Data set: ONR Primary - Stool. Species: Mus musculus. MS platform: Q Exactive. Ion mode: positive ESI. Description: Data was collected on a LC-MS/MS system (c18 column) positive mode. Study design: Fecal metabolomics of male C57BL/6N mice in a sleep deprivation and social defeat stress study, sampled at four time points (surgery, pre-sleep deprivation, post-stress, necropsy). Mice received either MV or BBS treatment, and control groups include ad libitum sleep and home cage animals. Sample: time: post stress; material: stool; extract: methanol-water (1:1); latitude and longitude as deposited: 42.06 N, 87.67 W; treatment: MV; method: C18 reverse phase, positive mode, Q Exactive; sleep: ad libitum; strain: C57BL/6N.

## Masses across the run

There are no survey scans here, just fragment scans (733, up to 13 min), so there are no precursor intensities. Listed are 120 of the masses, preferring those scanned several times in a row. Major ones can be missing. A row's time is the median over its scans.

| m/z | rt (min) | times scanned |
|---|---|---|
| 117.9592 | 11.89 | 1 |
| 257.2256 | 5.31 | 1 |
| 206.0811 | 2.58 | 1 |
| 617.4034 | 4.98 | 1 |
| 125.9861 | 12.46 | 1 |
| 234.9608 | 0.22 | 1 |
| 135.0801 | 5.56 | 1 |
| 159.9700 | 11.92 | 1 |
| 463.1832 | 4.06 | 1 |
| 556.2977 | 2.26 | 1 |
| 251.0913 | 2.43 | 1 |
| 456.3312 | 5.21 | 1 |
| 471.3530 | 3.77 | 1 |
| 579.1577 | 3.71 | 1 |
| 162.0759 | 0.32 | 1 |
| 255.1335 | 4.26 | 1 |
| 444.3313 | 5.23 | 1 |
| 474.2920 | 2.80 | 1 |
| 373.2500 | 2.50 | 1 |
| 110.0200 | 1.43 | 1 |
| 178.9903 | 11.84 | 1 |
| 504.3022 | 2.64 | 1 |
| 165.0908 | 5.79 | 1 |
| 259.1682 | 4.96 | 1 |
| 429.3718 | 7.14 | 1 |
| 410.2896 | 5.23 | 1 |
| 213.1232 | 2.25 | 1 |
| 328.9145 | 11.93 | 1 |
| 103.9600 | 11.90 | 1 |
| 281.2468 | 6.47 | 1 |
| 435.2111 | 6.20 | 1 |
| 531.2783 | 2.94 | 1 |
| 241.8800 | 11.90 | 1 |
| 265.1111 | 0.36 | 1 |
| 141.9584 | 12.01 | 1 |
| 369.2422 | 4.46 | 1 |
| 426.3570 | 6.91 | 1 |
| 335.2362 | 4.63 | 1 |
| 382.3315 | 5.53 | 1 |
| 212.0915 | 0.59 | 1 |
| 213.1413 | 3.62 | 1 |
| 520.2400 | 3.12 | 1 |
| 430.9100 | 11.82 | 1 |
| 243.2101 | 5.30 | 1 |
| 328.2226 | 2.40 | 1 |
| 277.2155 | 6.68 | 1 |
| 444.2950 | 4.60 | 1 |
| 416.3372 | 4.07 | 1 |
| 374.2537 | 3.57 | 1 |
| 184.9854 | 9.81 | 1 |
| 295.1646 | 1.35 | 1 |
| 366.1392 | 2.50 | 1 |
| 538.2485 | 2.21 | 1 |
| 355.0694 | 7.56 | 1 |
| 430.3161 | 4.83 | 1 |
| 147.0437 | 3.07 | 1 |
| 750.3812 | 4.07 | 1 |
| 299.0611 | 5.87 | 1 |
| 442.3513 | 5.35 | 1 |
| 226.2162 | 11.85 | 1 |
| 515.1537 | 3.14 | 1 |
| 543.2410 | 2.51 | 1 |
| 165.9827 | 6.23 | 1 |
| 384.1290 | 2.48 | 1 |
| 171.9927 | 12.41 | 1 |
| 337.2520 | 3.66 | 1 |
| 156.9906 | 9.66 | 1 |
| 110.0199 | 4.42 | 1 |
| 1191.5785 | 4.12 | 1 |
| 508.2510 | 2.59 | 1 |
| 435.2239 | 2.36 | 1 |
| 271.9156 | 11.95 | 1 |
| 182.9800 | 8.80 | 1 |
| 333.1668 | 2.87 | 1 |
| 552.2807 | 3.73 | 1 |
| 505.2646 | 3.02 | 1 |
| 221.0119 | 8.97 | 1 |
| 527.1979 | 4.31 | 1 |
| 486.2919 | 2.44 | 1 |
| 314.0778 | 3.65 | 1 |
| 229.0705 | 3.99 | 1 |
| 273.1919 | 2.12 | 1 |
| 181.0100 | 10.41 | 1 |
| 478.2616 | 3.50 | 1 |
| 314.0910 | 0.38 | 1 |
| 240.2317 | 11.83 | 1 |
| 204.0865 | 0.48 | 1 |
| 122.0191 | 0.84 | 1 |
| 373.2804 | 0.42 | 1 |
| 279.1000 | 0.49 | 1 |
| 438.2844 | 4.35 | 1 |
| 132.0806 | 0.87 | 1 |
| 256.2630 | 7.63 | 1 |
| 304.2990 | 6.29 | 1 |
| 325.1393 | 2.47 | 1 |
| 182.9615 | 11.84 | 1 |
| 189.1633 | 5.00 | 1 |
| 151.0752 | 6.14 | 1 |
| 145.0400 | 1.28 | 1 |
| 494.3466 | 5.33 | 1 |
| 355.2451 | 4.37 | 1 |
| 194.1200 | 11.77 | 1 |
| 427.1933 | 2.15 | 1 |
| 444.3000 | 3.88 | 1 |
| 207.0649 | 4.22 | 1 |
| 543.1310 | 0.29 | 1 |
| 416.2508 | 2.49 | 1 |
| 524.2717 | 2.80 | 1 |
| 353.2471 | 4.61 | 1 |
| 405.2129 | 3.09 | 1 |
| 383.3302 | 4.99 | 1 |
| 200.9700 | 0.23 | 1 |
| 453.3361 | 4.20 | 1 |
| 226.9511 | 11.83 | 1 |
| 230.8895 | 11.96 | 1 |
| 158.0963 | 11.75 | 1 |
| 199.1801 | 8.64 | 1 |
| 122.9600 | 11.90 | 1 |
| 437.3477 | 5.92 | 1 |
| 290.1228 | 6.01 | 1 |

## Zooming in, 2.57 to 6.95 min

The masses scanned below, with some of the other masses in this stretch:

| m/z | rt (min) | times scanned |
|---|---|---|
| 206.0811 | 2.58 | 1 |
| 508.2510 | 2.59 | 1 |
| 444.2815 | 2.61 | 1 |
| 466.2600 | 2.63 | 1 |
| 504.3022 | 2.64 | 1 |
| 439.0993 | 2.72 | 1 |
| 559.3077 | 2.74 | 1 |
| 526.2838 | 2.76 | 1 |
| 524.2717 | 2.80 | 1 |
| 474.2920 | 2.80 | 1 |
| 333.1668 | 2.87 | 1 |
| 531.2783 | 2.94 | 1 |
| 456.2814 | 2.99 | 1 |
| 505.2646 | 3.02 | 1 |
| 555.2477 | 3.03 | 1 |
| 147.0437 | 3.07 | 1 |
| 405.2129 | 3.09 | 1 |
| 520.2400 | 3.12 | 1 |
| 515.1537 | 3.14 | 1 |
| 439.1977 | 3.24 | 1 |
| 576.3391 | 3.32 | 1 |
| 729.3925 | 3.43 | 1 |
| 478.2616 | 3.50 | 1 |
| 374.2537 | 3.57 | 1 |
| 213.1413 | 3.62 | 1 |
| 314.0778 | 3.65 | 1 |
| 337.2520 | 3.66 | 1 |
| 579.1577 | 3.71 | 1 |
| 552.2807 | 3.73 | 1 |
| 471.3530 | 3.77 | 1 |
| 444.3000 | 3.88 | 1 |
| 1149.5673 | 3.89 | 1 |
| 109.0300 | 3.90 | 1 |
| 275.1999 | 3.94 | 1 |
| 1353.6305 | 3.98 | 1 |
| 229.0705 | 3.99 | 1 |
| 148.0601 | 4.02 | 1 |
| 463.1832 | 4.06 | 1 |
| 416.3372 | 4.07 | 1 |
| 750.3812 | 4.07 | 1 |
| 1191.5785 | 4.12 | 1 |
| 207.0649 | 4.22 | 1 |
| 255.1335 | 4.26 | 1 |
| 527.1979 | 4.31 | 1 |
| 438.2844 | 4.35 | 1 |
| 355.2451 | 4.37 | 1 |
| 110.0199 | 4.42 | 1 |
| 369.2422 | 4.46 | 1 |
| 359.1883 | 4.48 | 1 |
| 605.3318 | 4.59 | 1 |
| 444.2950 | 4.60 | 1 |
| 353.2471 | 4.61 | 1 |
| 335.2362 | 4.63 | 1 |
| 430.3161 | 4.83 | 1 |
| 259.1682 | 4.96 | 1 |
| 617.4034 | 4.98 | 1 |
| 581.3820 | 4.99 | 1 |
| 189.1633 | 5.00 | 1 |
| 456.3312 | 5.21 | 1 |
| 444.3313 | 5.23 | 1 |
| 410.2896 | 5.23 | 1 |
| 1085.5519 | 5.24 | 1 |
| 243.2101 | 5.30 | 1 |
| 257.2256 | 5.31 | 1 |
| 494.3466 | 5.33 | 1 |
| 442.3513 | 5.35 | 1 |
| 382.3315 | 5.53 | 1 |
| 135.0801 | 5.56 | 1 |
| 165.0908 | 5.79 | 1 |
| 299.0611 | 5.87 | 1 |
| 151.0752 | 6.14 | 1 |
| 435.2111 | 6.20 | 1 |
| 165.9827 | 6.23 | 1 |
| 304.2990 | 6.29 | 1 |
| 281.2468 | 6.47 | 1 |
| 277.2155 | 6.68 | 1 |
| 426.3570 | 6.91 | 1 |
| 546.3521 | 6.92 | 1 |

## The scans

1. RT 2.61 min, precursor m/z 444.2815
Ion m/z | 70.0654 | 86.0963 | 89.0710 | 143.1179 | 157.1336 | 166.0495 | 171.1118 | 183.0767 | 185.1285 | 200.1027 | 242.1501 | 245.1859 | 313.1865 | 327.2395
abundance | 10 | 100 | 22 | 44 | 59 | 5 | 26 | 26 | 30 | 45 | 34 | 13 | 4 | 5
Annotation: Tentative composition C20H38N5O6+. Confidence 0.56.
Structure candidates for C20H37N5O6 [M+H]+, most likely first:
- CCC(C)C(NC(=O)CNC(=O)C(C)N)C(=O)NC(CC(C)C)C(=O)NC(C)C(=O)O: 6%
- CCC(C)C(NC(=O)C(C)NC(=O)CNC(=O)C(C)N)C(=O)NC(CC(C)C)C(=O)O: 5%
- CCC(C)C(N)C(=O)NCC(=O)NC(C)C(=O)NC(C)C(=O)NC(C(=O)O)C(C)CC (in silico): 3%
- something else: 86%
Peak formulas, by exact mass:
- 70.0654 C4H8N+
- 86.0963 C5H12N+
- 89.0710 C3H9N2O+
- 143.1179 C7H15N2O+
- 157.1336 C8H17N2O+
- 166.0495 C8H8NO3+
- 171.1118 C8H15N2O2+
- 183.0767 C8H11N2O3+
- 185.1285 C9H17N2O2+
- 200.1027 C8H14N3O3+
- 242.1501 C11H20N3O3+
- 245.1859 C12H25N2O3+
- 327.2395 C16H31N4O3+

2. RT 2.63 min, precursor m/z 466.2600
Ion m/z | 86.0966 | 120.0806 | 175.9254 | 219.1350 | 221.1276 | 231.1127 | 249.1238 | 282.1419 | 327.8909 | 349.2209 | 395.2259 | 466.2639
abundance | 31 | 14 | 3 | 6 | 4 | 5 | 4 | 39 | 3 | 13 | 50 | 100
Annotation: Low-mass fragments fit 120.0806 C8H10N+, 86.0966 C5H12N+. Possible markers: 120.0806 (phenylalanine immonium), 86.0966 (leucine or isoleucine immonium).

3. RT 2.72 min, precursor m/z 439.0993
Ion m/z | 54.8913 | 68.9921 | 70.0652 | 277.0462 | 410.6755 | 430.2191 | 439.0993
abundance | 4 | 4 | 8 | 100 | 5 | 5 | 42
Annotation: C21H20NaO9+; most likely C21H20O9 as [M+Na]+. No structure assigned. Confidence 0.70.
Structure candidates for C21H20O9 [M+Na]+, most likely first:
- Daidzin, O=c1c(-c2ccc(O)cc2)coc2cc(OC3OC(CO)C(O)C(O)C3O)ccc12: 46%
- something else: 54%
Peak formulas, by exact mass:
- 277.0462 C15H10NaO4+
- 439.0993 C21H20NaO9+ (precursor)

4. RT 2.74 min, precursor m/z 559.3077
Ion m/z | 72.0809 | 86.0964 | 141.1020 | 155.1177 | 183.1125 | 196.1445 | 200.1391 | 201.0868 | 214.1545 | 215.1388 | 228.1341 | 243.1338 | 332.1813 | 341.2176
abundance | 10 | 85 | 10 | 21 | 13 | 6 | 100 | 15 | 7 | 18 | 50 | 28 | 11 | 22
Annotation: C24H43N6O9+; most likely C24H42N6O9 as [M+H]+. No structure assigned. Confidence 0.89.
Peak formulas, by exact mass:
- 72.0809 C4H10N+
- 86.0964 C5H12N+
- 141.1020 C7H13N2O+
- 155.1177 C8H15N2O+
- 183.1125 C9H15N2O2+
- 196.1445 C10H18N3O+
- 200.1391 C9H18N3O2+
- 201.0868 C8H13N2O4+
- 214.1545 C10H20N3O2+
- 215.1388 C10H19N2O3+
- 228.1341 C10H18N3O3+
- 243.1338 C11H19N2O4+
- 332.1813 C14H26N3O6+

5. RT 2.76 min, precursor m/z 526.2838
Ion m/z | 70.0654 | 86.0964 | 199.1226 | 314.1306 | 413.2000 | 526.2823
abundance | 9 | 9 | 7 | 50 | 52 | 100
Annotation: Tentative composition C28H40N5O3S+. Confidence 0.53.
Structure candidates for C28H39N5O3S [M+H]+, most likely first:
- CCc1ccc(N(C(=O)c2snc(C(=O)NC3CCCCC3)c2N)C(CC)C(=O)NC2CCCC2)cc1: 33%
- something else: 67%
Peak formulas, by exact mass:
- 70.0654 C4H8N+
- 86.0964 C5H12N+
- 199.1226 C13H15N2+
- 413.2000 C22H29N4O2S+
- 526.2823 C28H40N5O3S+ (precursor)

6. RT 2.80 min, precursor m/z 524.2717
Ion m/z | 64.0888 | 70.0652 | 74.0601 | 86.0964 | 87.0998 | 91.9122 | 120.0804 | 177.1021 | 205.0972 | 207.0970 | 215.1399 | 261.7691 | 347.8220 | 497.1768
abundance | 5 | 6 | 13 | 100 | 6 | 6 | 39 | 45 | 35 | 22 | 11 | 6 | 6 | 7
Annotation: Low-mass fragments fit 120.0804 C8H10N+, 86.0964 C5H12N+, 74.0601 C3H8NO+, 70.0652 C4H8N+. Possible markers: 120.0804 (phenylalanine immonium), 86.0964 (leucine or isoleucine immonium).

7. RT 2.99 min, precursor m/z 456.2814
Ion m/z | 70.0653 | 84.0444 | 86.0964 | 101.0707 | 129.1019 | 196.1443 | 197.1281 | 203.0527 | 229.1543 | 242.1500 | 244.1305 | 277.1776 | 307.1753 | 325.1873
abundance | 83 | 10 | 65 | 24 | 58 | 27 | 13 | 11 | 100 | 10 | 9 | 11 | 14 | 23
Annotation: C21H38N5O6+; most likely C21H37N5O6 as [M+H]+. No structure assigned. Confidence 0.81.
Peak formulas, by exact mass:
- 70.0653 C4H8N+
- 84.0444 C4H6NO+
- 86.0964 C5H12N+
- 101.0707 C4H9N2O+
- 129.1019 C6H13N2O+
- 196.1443 C10H18N3O+
- 197.1281 C10H17N2O2+
- 203.0527 C6H9N3O5+•
- 229.1543 C11H21N2O3+
- 242.1500 C11H20N3O3+
- 277.1776 C15H23N3O2+•
- 307.1753 C15H23N4O3+
- 325.1873 C15H25N4O4+

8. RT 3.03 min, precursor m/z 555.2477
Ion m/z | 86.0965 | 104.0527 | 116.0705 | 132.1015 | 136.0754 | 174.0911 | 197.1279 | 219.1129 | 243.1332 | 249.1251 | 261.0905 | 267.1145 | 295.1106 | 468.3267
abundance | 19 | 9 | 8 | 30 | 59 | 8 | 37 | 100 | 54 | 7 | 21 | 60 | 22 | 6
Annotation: Tentative composition C25H39N4O8S+. Confidence 0.84.
Peak formulas, by exact mass:
- 86.0965 C5H12N+
- 104.0527 C4H10NS+
- 116.0705 C5H10NO2+
- 132.1015 C6H14NO2+
- 136.0754 C8H10NO+
- 174.0911 C11H12NO+
- 197.1279 C10H17N2O2+
- 219.1129 C12H15N2O2+
- 243.1332 C11H19N2O4+

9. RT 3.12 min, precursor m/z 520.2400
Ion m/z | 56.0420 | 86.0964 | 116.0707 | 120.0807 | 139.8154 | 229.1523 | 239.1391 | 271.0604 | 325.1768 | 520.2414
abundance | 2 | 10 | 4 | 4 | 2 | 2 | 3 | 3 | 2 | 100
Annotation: [M+Na]+ of C27H35N3O6; probably Di-feruloyl-spermidine, COc1cc(C=CC(=O)NCCCCNCCCNC(=O)C=Cc2ccc(O)c(OC)c2)ccc1O or a near isomer. This ion alone may not settle the call. Confidence 0.84.
Peak formulas, by exact mass:
- 86.0964 C5H12N+
- 116.0707 C5H10NO2+
- 120.0807 C8H10N+
- 229.1523 C9H22N2NaO3+
- 239.1391 C12H19N2O3+
- 271.0604 C15H11O5+
- 325.1768 C19H26NaO3+
- 520.2414 C27H35N3NaO6+ (precursor)

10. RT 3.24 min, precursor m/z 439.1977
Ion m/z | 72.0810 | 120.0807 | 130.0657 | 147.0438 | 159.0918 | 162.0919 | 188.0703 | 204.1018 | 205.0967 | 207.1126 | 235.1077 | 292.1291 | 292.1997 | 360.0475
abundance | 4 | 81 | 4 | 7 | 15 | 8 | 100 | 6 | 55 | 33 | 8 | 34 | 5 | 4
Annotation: Tentatively NC(CO)C(=O)NC(Cc1ccccc1)C(=O)NC(Cc1c[nH]c2ccccc12)C(=O)O or a related isomer (C23H26N4O5, [M+H]+). Confidence 0.70. Class: Polypeptides.
Peak formulas, by exact mass:
- 72.0810 C4H10N+
- 120.0807 C8H10N+
- 130.0657 C9H8N+
- 147.0438 C9H7O2+
- 159.0918 C10H11N2+
- 162.0919 C10H12NO+
- 188.0703 C11H10NO2+
- 204.1018 C12H14NO2+
- 205.0967 C11H13N2O2+
- 207.1126 C11H15N2O2+
- 235.1077 C12H15N2O3+
- 292.1291 C14H18N3O4+

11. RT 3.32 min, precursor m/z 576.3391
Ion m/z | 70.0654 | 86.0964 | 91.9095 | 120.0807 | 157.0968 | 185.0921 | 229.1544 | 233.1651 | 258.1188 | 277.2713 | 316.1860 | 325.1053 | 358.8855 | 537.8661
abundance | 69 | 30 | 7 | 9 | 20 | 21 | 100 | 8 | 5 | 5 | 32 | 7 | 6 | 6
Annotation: Tentatively CCC(C)C(NC(=O)C(CO)NC(=O)C1CCCN1C(=O)C(CC(C)C)NC(=O)C(N)Cc1ccccc1)C(=O)O or a related isomer (C29H45N5O7, [M+H]+). Confidence 0.51. Class: Polypeptides.
Peak formulas, by exact mass:
- 70.0654 C4H8N+
- 86.0964 C5H12N+
- 120.0807 C8H10N+
- 157.0968 C7H13N2O2+
- 185.0921 C8H13N2O3+
- 229.1544 C11H21N2O3+
- 233.1651 C14H21N2O+
- 258.1188 C9H16N5O4+
- 316.1860 C14H26N3O5+

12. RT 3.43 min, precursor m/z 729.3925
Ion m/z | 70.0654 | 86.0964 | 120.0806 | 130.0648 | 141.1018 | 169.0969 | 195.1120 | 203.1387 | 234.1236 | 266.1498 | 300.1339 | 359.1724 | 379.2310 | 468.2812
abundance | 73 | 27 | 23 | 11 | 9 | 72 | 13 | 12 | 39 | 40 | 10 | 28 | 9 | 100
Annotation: C35H53N8O9+; most likely C35H52N8O9 as [M+H]+. No structure assigned. Confidence 0.89. Class: Polypeptides.
Structure candidates for C35H52N8O9 [M+H]+, most likely first:
- CC(C)CC(NC(=O)C(C)NC(=O)C1CCCN1C(=O)C1CCCN1C(=O)C(Cc1ccccc1)NC(=O)C(N)CC(N)=O)C(=O)NC(C)C(=O)O (in silico): 19%
- something else: 81%
Peak formulas, by exact mass:
- 70.0654 C4H8N+
- 86.0964 C5H12N+
- 120.0806 C8H10N+
- 130.0648 C9H8N+
- 141.1018 C7H13N2O+
- 169.0969 C8H13N2O2+
- 195.1120 C10H15N2O2+
- 203.1387 C9H19N2O3+
- 234.1236 C12H16N3O2+
- 266.1498 C13H20N3O3+
- 300.1339 C16H18N3O3+
- 359.1724 C19H19N8+
- 468.2812 C22H38N5O6+

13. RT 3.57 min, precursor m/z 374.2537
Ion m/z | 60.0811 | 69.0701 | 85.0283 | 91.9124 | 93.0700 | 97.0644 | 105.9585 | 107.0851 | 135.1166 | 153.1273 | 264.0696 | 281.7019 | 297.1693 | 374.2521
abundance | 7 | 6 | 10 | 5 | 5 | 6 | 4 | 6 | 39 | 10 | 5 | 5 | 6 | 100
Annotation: C19H36NO6+; most likely C19H35NO6 as [M+H]+. No structure assigned. Confidence 0.88. Class: Fatty Acyls.
Peak formulas, by exact mass:
- 60.0811 C3H10N+
- 69.0701 C5H9+
- 85.0283 C4H5O2+
- 93.0700 C7H9+
- 97.0644 C6H9O+
- 107.0851 C8H11+
- 135.1166 C10H15+
- 153.1273 C10H17O+
- 297.1693 C16H25O5+
- 374.2521 C19H36NO6+ (precursor)

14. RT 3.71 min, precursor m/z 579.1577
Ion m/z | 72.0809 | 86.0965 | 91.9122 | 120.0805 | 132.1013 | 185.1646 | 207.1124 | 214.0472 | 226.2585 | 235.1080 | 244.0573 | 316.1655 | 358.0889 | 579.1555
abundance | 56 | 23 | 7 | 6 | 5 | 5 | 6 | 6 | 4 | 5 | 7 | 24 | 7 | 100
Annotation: Low-mass fragments fit 132.1013 C6H14NO2+, 120.0805 C8H10N+, 86.0965 C5H12N+, 72.0809 C4H10N+. Possible markers: 86.0965 (leucine or isoleucine immonium). Ranked ion formulas (unconfirmed): C27H28N2NaO11+ 0.40.

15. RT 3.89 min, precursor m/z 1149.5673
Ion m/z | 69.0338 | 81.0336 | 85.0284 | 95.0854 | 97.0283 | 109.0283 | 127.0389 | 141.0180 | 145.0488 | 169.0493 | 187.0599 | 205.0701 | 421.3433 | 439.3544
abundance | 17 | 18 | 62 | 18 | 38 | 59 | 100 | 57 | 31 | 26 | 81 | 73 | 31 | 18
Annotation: Tentatively CC(=O)OC1CC(C)(C)CC2C3=CCC4C5(C)CCC(OC6OC(C(=O)O)C(O)C(OC7OCC(O)C(O)C7OC7OC(CO)C(O)C(O)C7O)C6OC6OC(CO)C(O)C(O)C6O)C(C)(C)C5CCC4(C)C3(C)CC(O)C12CO or a related isomer (C55H88O25, [M+H]+). Confidence 0.51.
Peak formulas, by exact mass:
- 69.0338 C4H5O+
- 81.0336 C5H5O+
- 85.0284 C4H5O2+
- 95.0854 C7H11+
- 97.0283 C5H5O2+
- 109.0283 C6H5O2+
- 127.0389 C6H7O3+
- 141.0180 C6H5O4+
- 145.0488 C6H9O4+
- 169.0493 C8H9O4+
- 187.0599 C8H11O5+
- 205.0701 C8H13O6+

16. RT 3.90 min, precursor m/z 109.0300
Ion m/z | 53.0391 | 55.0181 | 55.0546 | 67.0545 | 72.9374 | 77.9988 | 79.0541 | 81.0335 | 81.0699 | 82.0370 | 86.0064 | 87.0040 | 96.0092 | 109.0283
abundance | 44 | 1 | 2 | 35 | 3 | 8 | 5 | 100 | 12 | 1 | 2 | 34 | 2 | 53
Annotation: C6H5O2+; most likely C6H4O2 as [M+H]+. No structure assigned. Confidence 0.78.
Structure candidates for C6H4O2 [M+H]+, most likely first:
- 1,4-benzoquinone, O=C1C=CC(=O)C=C1: 18%
- 1,2-Benzoquinone, O=C1C=CC=CC1=O: 7%
- 7-oxabicyclo[2.2.1]hepta-3,5-dien-2-one, O=C1C=C2C=CC1O2: 4%
- something else: 71%
Peak formulas, by exact mass:
- 53.0391 C4H5+ (loss of C2O2)
- 81.0335 C5H5O+ (loss of CO)
- 109.0283 C6H5O2+ (precursor)

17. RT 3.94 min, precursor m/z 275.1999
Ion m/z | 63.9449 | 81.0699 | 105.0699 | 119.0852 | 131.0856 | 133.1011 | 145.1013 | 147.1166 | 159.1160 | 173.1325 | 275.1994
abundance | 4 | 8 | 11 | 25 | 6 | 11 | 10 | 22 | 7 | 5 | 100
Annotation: The ion is C18H27O2+. This scan alone may not settle the call. Confidence 0.95.
Peak formulas, by exact mass:
- 81.0699 C6H9+
- 105.0699 C8H9+
- 119.0852 C9H11+
- 131.0856 C10H11+
- 133.1011 C10H13+
- 145.1013 C11H13+
- 147.1166 C11H15+
- 159.1160 C12H15+
- 173.1325 C13H17+
- 275.1994 C18H27O2+ (precursor)

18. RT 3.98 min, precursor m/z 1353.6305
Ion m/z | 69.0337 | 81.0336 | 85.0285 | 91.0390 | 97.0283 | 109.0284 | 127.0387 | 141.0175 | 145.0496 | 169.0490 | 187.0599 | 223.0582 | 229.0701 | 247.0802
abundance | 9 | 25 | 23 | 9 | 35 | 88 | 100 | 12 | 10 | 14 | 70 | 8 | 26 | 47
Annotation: C63H101O31+; most likely C63H100O31 as [M+H]+. No structure assigned. Confidence 0.75.
Peak formulas, by exact mass:
- 69.0337 C4H5O+
- 81.0336 C5H5O+
- 85.0285 C4H5O2+
- 91.0390 C3H7O3+
- 97.0283 C5H5O2+
- 109.0284 C6H5O2+
- 127.0387 C6H7O3+
- 141.0175 C6H5O4+
- 145.0496 C6H9O4+
- 169.0490 C8H9O4+
- 187.0599 C8H11O5+
- 229.0701 C10H13O6+
- 247.0802 C10H15O7+

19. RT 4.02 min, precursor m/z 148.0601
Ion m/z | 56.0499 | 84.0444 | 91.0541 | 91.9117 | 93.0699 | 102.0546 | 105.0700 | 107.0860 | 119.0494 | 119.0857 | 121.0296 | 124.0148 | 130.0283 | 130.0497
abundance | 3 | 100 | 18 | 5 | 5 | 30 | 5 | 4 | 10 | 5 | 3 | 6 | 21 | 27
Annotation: Likely glutamic acid, NC(CCC(=O)O)C(=O)O (C5H9NO4, [M+H]+). Confidence 0.90. Class: Carboxylic acids and derivatives. This scan alone may not settle the call.
Structure candidates for C5H9NO4 [M+H]+, most likely first:
- glutamic acid, NC(CCC(=O)O)C(=O)O: 90%
- something else: 10%
Peak formulas, by exact mass:
- 84.0444 C4H6NO+ (loss of CH2O2 + H2O)
- 102.0546 C4H8NO2+ (loss of CH2O2)
- 130.0497 C5H8NO3+ (loss of H2O)

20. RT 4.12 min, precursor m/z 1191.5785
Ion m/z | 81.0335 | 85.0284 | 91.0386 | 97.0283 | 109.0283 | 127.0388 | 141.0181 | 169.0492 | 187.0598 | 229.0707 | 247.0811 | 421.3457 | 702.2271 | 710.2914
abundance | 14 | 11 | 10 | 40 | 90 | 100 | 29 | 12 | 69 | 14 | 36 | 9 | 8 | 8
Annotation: C57H91O26+; most likely C57H90O26 as [M+H]+. No structure assigned. Confidence 0.90. Class: Organooxygen compounds.
Structure candidates for C57H90O26 [M+H]+, most likely first:
- CC(=O)OCC1OC(OC2C(O)COC(OC3C(O)C(C)(C)CC4C5=CCC6C7(C)CCC(OC8OC(C(=O)O)C(O)C(O)C8OC8OC(CO)C(O)C(O)C8O)C(C)(CO)C7CCC6(C)C5(C)CCC43C)C2O)C(O)C(OC(C)=O)C1O (in silico): 7%
- CC(=O)OCC1OC(OC2C(O)COC(OC3C(O)C(C)(C)CC4C5=CCC6C7(C)CCC(OC8OC(C(=O)O)C(O)C(O)C8OC8OC(CO)C(O)C(O)C8O)C(C)(CO)C7CCC6(C)C5(C)CCC43C)C2O)C(O)C(O)C1OC(C)=O (in silico): 6%
- something else: 87%
Peak formulas, by exact mass:
- 81.0335 C5H5O+
- 85.0284 C4H5O2+
- 91.0386 C3H7O3+
- 97.0283 C5H5O2+
- 109.0283 C6H5O2+
- 127.0388 C6H7O3+
- 141.0181 C6H5O4+
- 169.0492 C8H9O4+
- 187.0598 C8H11O5+
- 229.0707 C10H13O6+
- 247.0811 C10H15O7+
- 421.3457 C30H45O+

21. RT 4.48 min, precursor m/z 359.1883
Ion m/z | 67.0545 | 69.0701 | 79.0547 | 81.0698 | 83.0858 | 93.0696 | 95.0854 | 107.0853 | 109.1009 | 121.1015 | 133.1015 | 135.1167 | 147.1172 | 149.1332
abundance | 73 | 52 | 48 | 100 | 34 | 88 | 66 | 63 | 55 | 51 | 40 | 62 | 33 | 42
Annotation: Low-mass fragments fit 135.1167 C10H15+, 133.1015 C10H13+, 121.1015 C9H13+, 109.1009 C8H13+, 107.0853 C8H11+, 95.0854 C7H11+, 93.0696 C7H9+, 83.0858 C6H11+, 81.0698 C6H9+, 69.0701 C5H9+, 67.0545 C5H7+.

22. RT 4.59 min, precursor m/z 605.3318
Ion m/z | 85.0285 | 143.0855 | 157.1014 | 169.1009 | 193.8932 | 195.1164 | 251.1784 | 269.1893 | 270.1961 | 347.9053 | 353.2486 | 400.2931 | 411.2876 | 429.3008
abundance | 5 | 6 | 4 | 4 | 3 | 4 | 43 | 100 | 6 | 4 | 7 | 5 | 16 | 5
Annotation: Tentative composition C33H49O10+. Confidence 0.77.
Peak formulas, by exact mass:
- 85.0285 C4H5O2+
- 143.0855 C11H11+
- 157.1014 C12H13+
- 169.1009 C13H13+
- 251.1784 C19H23+
- 269.1893 C19H25O+
- 411.2876 C27H39O3+
- 429.3008 C27H41O4+

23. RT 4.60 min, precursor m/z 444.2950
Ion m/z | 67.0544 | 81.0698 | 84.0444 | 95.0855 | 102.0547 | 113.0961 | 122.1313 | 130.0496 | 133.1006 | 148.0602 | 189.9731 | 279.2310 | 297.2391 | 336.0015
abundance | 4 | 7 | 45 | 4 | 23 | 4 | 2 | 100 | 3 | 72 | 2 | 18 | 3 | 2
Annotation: Tentatively 2-(17-carboxyheptadecanoylamino)pentanedioic acid, O=C(O)CCCCCCCCCCCCCCCCC(=O)NC(CCC(=O)O)C(=O)O or a related isomer (C23H41NO7, [M+H]+). Confidence 0.52. Class: Carboxylic acids and derivatives.
Structure candidates for C23H41NO7 [M+H]+, most likely first:
- 2-(17-carboxyheptadecanoylamino)pentanedioic acid, O=C(O)CCCCCCCCCCCCCCCCC(=O)NC(CCC(=O)O)C(=O)O: 17%
- O=C(O)CCC(NC(=O)CCCCCCCC1OC1CCCCCCCCO)C(=O)O (in silico): 5%
- CCCCCCC(O)CC1OC1CCCCCCCC(=O)NC(CCC(=O)O)C(=O)O (in silico): 4%
- something else: 74%
Peak formulas, by exact mass:
- 81.0698 C6H9+
- 84.0444 C4H6NO+
- 102.0547 C4H8NO2+
- 130.0496 C5H8NO3+
- 148.0602 C5H10NO4+
- 279.2310 C18H31O2+

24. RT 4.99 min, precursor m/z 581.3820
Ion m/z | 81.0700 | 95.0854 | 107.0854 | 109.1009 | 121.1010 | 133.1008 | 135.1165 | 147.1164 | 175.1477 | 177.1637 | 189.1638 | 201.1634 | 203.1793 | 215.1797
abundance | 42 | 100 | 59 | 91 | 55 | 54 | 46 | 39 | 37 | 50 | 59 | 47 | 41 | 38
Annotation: Tentative composition C36H53O6+. Confidence 0.78.
Peak formulas, by exact mass:
- 81.0700 C6H9+
- 95.0854 C7H11+
- 107.0854 C8H11+
- 109.1009 C8H13+
- 121.1010 C9H13+
- 133.1008 C10H13+
- 135.1165 C10H15+
- 147.1164 C11H15+
- 175.1477 C13H19+
- 177.1637 C13H21+
- 189.1638 C14H21+
- 201.1634 C15H21+
- 203.1793 C15H23+
- 215.1797 C16H23+

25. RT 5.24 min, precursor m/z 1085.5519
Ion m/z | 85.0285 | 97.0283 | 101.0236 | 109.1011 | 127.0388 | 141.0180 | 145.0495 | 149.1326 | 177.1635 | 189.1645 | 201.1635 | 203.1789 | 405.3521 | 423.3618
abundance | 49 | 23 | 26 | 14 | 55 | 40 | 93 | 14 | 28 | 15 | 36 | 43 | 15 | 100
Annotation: C54H85O22+; most likely C54H84O22 as [M+H]+. No structure assigned. Confidence 0.70.
Structure candidates for C54H84O22 [M+H]+, most likely first:
- CC1=C(O)C(=O)CC(OC2CC(C)(C)CC3C4=CCC5C6(C)CCC(OC7OC(C(=O)O)C(O)C(O)C7OC7OC(CO)C(O)C(O)C7OC7OC(CO)C(O)C(O)C7O)C(C)(CO)C6CCC5(C)C4(C)CCC23C)O1: 23%
- CC1=C(O)C(=O)CC(OC23CCC(C)(C)CC2C2=CCC4C5(C)CCC(OC6OC(C(=O)O)C(O)C(O)C6OC6OC(CO)C(O)C(O)C6OC6OC(CO)C(O)C(O)C6O)C(C)(CO)C5CCC4(C)C2(C)CC3C)O1: 3%
- something else: 74%
Peak formulas, by exact mass:
- 85.0285 C4H5O2+
- 97.0283 C5H5O2+
- 101.0236 C4H5O3+
- 109.1011 C8H13+
- 127.0388 C6H7O3+
- 141.0180 C6H5O4+
- 145.0495 C6H9O4+
- 149.1326 C11H17+
- 177.1635 C13H21+
- 189.1645 C14H21+
- 201.1635 C15H21+
- 203.1789 C15H23+
- 405.3521 C30H45+
- 423.3618 C30H47O+

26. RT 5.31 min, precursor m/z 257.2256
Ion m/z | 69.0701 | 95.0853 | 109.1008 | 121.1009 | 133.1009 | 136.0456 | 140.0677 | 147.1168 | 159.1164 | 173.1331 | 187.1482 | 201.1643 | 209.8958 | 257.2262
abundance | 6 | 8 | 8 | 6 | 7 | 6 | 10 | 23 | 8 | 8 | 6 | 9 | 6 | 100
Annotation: Tentative composition C19H29+. Confidence 0.75.
Peak formulas, by exact mass:
- 69.0701 C5H9+
- 95.0853 C7H11+
- 109.1008 C8H13+
- 121.1009 C9H13+
- 133.1009 C10H13+
- 147.1168 C11H15+
- 159.1164 C12H15+ (loss of C7H14)
- 173.1331 C13H17+ (loss of C6H12)
- 187.1482 C14H19+ (loss of C5H10)
- 201.1643 C15H21+ (loss of C4H8)
- 257.2262 C19H29+ (precursor)

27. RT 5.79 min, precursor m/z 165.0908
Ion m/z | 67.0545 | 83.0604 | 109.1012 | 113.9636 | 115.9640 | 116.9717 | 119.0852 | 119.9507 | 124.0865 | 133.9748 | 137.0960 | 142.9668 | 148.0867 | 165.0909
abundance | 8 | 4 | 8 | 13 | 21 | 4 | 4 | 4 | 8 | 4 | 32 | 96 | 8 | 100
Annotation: The ion is C10H13O2+.

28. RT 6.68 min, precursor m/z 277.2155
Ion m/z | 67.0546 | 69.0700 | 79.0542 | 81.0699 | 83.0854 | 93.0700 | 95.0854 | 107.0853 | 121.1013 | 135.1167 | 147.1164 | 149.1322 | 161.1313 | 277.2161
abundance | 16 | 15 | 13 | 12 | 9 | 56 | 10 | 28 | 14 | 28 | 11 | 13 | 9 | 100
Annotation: Probably FA 18:3;O, C18H30O3, as [M+H-H2O]+. Confidence 0.70.
Peak formulas, by exact mass:
- 67.0546 C5H7+
- 69.0700 C5H9+
- 79.0542 C6H7+
- 81.0699 C6H9+
- 83.0854 C6H11+
- 93.0700 C7H9+
- 95.0854 C7H11+
- 107.0853 C8H11+
- 121.1013 C9H13+
- 135.1167 C10H15+
- 147.1164 C11H15+
- 149.1322 C11H17+
- 161.1313 C12H17+
- 277.2161 C18H29O2+ (precursor)

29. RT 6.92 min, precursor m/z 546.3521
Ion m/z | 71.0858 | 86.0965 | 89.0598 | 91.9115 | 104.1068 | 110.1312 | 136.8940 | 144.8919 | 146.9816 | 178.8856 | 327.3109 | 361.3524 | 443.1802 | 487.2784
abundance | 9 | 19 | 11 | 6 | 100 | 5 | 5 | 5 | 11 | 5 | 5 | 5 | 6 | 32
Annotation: A weak lead: LPC 18:0, C26H54NO7P, [M+Na]+. Confidence 0.59.
Peak formulas, by exact mass:
- 71.0858 C5H11+
- 86.0965 C5H12N+
- 104.1068 C5H14NO+
- 146.9816 C2H5NaO4P+
- 487.2784 C23H45NaO7P+ (loss of C3H9N)

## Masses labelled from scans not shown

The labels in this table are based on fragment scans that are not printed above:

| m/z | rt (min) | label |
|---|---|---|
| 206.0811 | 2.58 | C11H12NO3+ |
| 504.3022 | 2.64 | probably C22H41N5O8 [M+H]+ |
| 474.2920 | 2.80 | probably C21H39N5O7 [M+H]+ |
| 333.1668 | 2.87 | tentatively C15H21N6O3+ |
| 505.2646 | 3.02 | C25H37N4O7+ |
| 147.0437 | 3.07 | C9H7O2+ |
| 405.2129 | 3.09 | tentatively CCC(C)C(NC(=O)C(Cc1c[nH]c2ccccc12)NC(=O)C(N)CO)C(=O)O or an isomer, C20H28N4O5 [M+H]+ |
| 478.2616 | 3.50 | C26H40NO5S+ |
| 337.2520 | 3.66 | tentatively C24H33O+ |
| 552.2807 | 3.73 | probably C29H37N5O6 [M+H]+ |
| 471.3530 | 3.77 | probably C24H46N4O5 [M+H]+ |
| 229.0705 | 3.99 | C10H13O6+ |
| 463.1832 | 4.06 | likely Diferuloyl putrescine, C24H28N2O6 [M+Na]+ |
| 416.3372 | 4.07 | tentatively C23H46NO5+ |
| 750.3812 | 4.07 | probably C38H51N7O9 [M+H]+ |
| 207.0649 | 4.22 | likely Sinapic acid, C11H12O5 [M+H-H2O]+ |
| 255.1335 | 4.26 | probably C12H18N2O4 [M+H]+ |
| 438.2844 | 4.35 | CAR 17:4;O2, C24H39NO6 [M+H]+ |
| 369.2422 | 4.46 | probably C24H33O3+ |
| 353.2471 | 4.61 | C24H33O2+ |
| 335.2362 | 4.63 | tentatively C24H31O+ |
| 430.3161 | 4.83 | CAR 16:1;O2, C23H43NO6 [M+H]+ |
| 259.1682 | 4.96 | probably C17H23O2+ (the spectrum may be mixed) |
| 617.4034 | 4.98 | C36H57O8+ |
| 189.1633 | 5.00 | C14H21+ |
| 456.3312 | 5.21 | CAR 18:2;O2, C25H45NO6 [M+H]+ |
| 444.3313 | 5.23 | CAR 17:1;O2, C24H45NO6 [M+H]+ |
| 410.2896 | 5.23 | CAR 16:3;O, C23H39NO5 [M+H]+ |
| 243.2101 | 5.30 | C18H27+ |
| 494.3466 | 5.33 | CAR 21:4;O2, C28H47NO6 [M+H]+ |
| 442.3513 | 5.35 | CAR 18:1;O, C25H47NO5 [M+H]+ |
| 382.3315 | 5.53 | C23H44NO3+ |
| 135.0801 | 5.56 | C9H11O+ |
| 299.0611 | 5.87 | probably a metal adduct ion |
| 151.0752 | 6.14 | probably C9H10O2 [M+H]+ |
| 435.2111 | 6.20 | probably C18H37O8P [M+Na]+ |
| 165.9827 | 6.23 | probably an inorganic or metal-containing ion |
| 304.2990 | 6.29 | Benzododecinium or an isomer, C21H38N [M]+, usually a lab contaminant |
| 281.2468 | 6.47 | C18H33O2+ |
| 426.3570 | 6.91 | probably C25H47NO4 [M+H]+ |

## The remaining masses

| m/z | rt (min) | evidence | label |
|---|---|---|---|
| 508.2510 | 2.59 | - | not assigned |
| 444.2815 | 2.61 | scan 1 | tentatively C20H38N5O6+ |
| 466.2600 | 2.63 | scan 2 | not assigned |
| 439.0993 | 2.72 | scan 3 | probably C21H20O9 [M+Na]+ |
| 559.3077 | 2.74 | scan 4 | probably C24H42N6O9 [M+H]+ |
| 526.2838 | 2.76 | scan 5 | tentatively C28H40N5O3S+ |
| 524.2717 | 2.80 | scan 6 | not assigned |
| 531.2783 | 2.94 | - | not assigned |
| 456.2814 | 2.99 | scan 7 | probably C21H37N5O6 [M+H]+ |
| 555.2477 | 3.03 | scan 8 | tentatively C25H39N4O8S+ |
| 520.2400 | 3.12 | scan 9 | likely Di-feruloyl-spermidine or an isomer, C27H35N3O6 [M+Na]+ |
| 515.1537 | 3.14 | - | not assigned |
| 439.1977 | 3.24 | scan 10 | tentatively NC(CO)C(=O)NC(Cc1ccccc1)C(=O)NC(Cc1c[nH]c2ccccc12)C(=O)O or an isomer, C23H26N4O5 [M+H]+ |
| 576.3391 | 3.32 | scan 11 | tentatively CCC(C)C(NC(=O)C(CO)NC(=O)C1CCCN1C(=O)C(CC(C)C)NC(=O)C(N)Cc1ccccc1)C(=O)O or an isomer, C29H45N5O7 [M+H]+ |
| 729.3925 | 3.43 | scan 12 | probably C35H52N8O9 [M+H]+ |
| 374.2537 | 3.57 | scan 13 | probably C19H35NO6 [M+H]+ |
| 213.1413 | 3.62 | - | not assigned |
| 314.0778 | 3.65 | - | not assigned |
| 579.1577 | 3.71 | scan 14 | not assigned |
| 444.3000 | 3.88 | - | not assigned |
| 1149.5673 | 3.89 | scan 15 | tentatively CC(=O)OC1CC(C)(C)CC2C3=CCC4C5(C)CCC(OC6OC(C(=O)O)C(O)C(OC7OCC(O)C(O)C7OC7OC(CO)C(O)C(O)C7O)C6OC6OC(CO)C(O)C(O)C6O)C(C)(C)C5CCC4(C)C3(C)CC(O)C12CO or an isomer, C55H88O25 [M+H]+ |
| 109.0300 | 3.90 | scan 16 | probably C6H4O2 [M+H]+ |
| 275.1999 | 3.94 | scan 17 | probably C18H27O2+ |
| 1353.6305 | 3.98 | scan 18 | probably C63H100O31 [M+H]+ |
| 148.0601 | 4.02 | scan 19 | likely glutamic acid, C5H9NO4 [M+H]+ |
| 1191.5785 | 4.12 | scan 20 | probably C57H90O26 [M+H]+ |
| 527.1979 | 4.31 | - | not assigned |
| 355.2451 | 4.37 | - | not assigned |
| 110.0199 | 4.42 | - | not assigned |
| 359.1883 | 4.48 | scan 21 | not assigned |
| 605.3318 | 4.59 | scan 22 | tentatively C33H49O10+ |
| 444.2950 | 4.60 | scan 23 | tentatively 2-(17-carboxyheptadecanoylamino)pentanedioic acid or an isomer, C23H41NO7 [M+H]+ |
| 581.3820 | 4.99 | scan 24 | tentatively C36H53O6+ |
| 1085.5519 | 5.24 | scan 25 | probably C54H84O22 [M+H]+ |
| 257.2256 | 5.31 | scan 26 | tentatively C19H29+ |
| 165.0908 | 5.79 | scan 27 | probably C10H13O2+ |
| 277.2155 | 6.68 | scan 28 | likely FA 18:3;O, C18H30O3 [M+H-H2O]+ |
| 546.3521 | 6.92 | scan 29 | tentatively LPC 18:0, C26H54NO7P [M+Na]+ |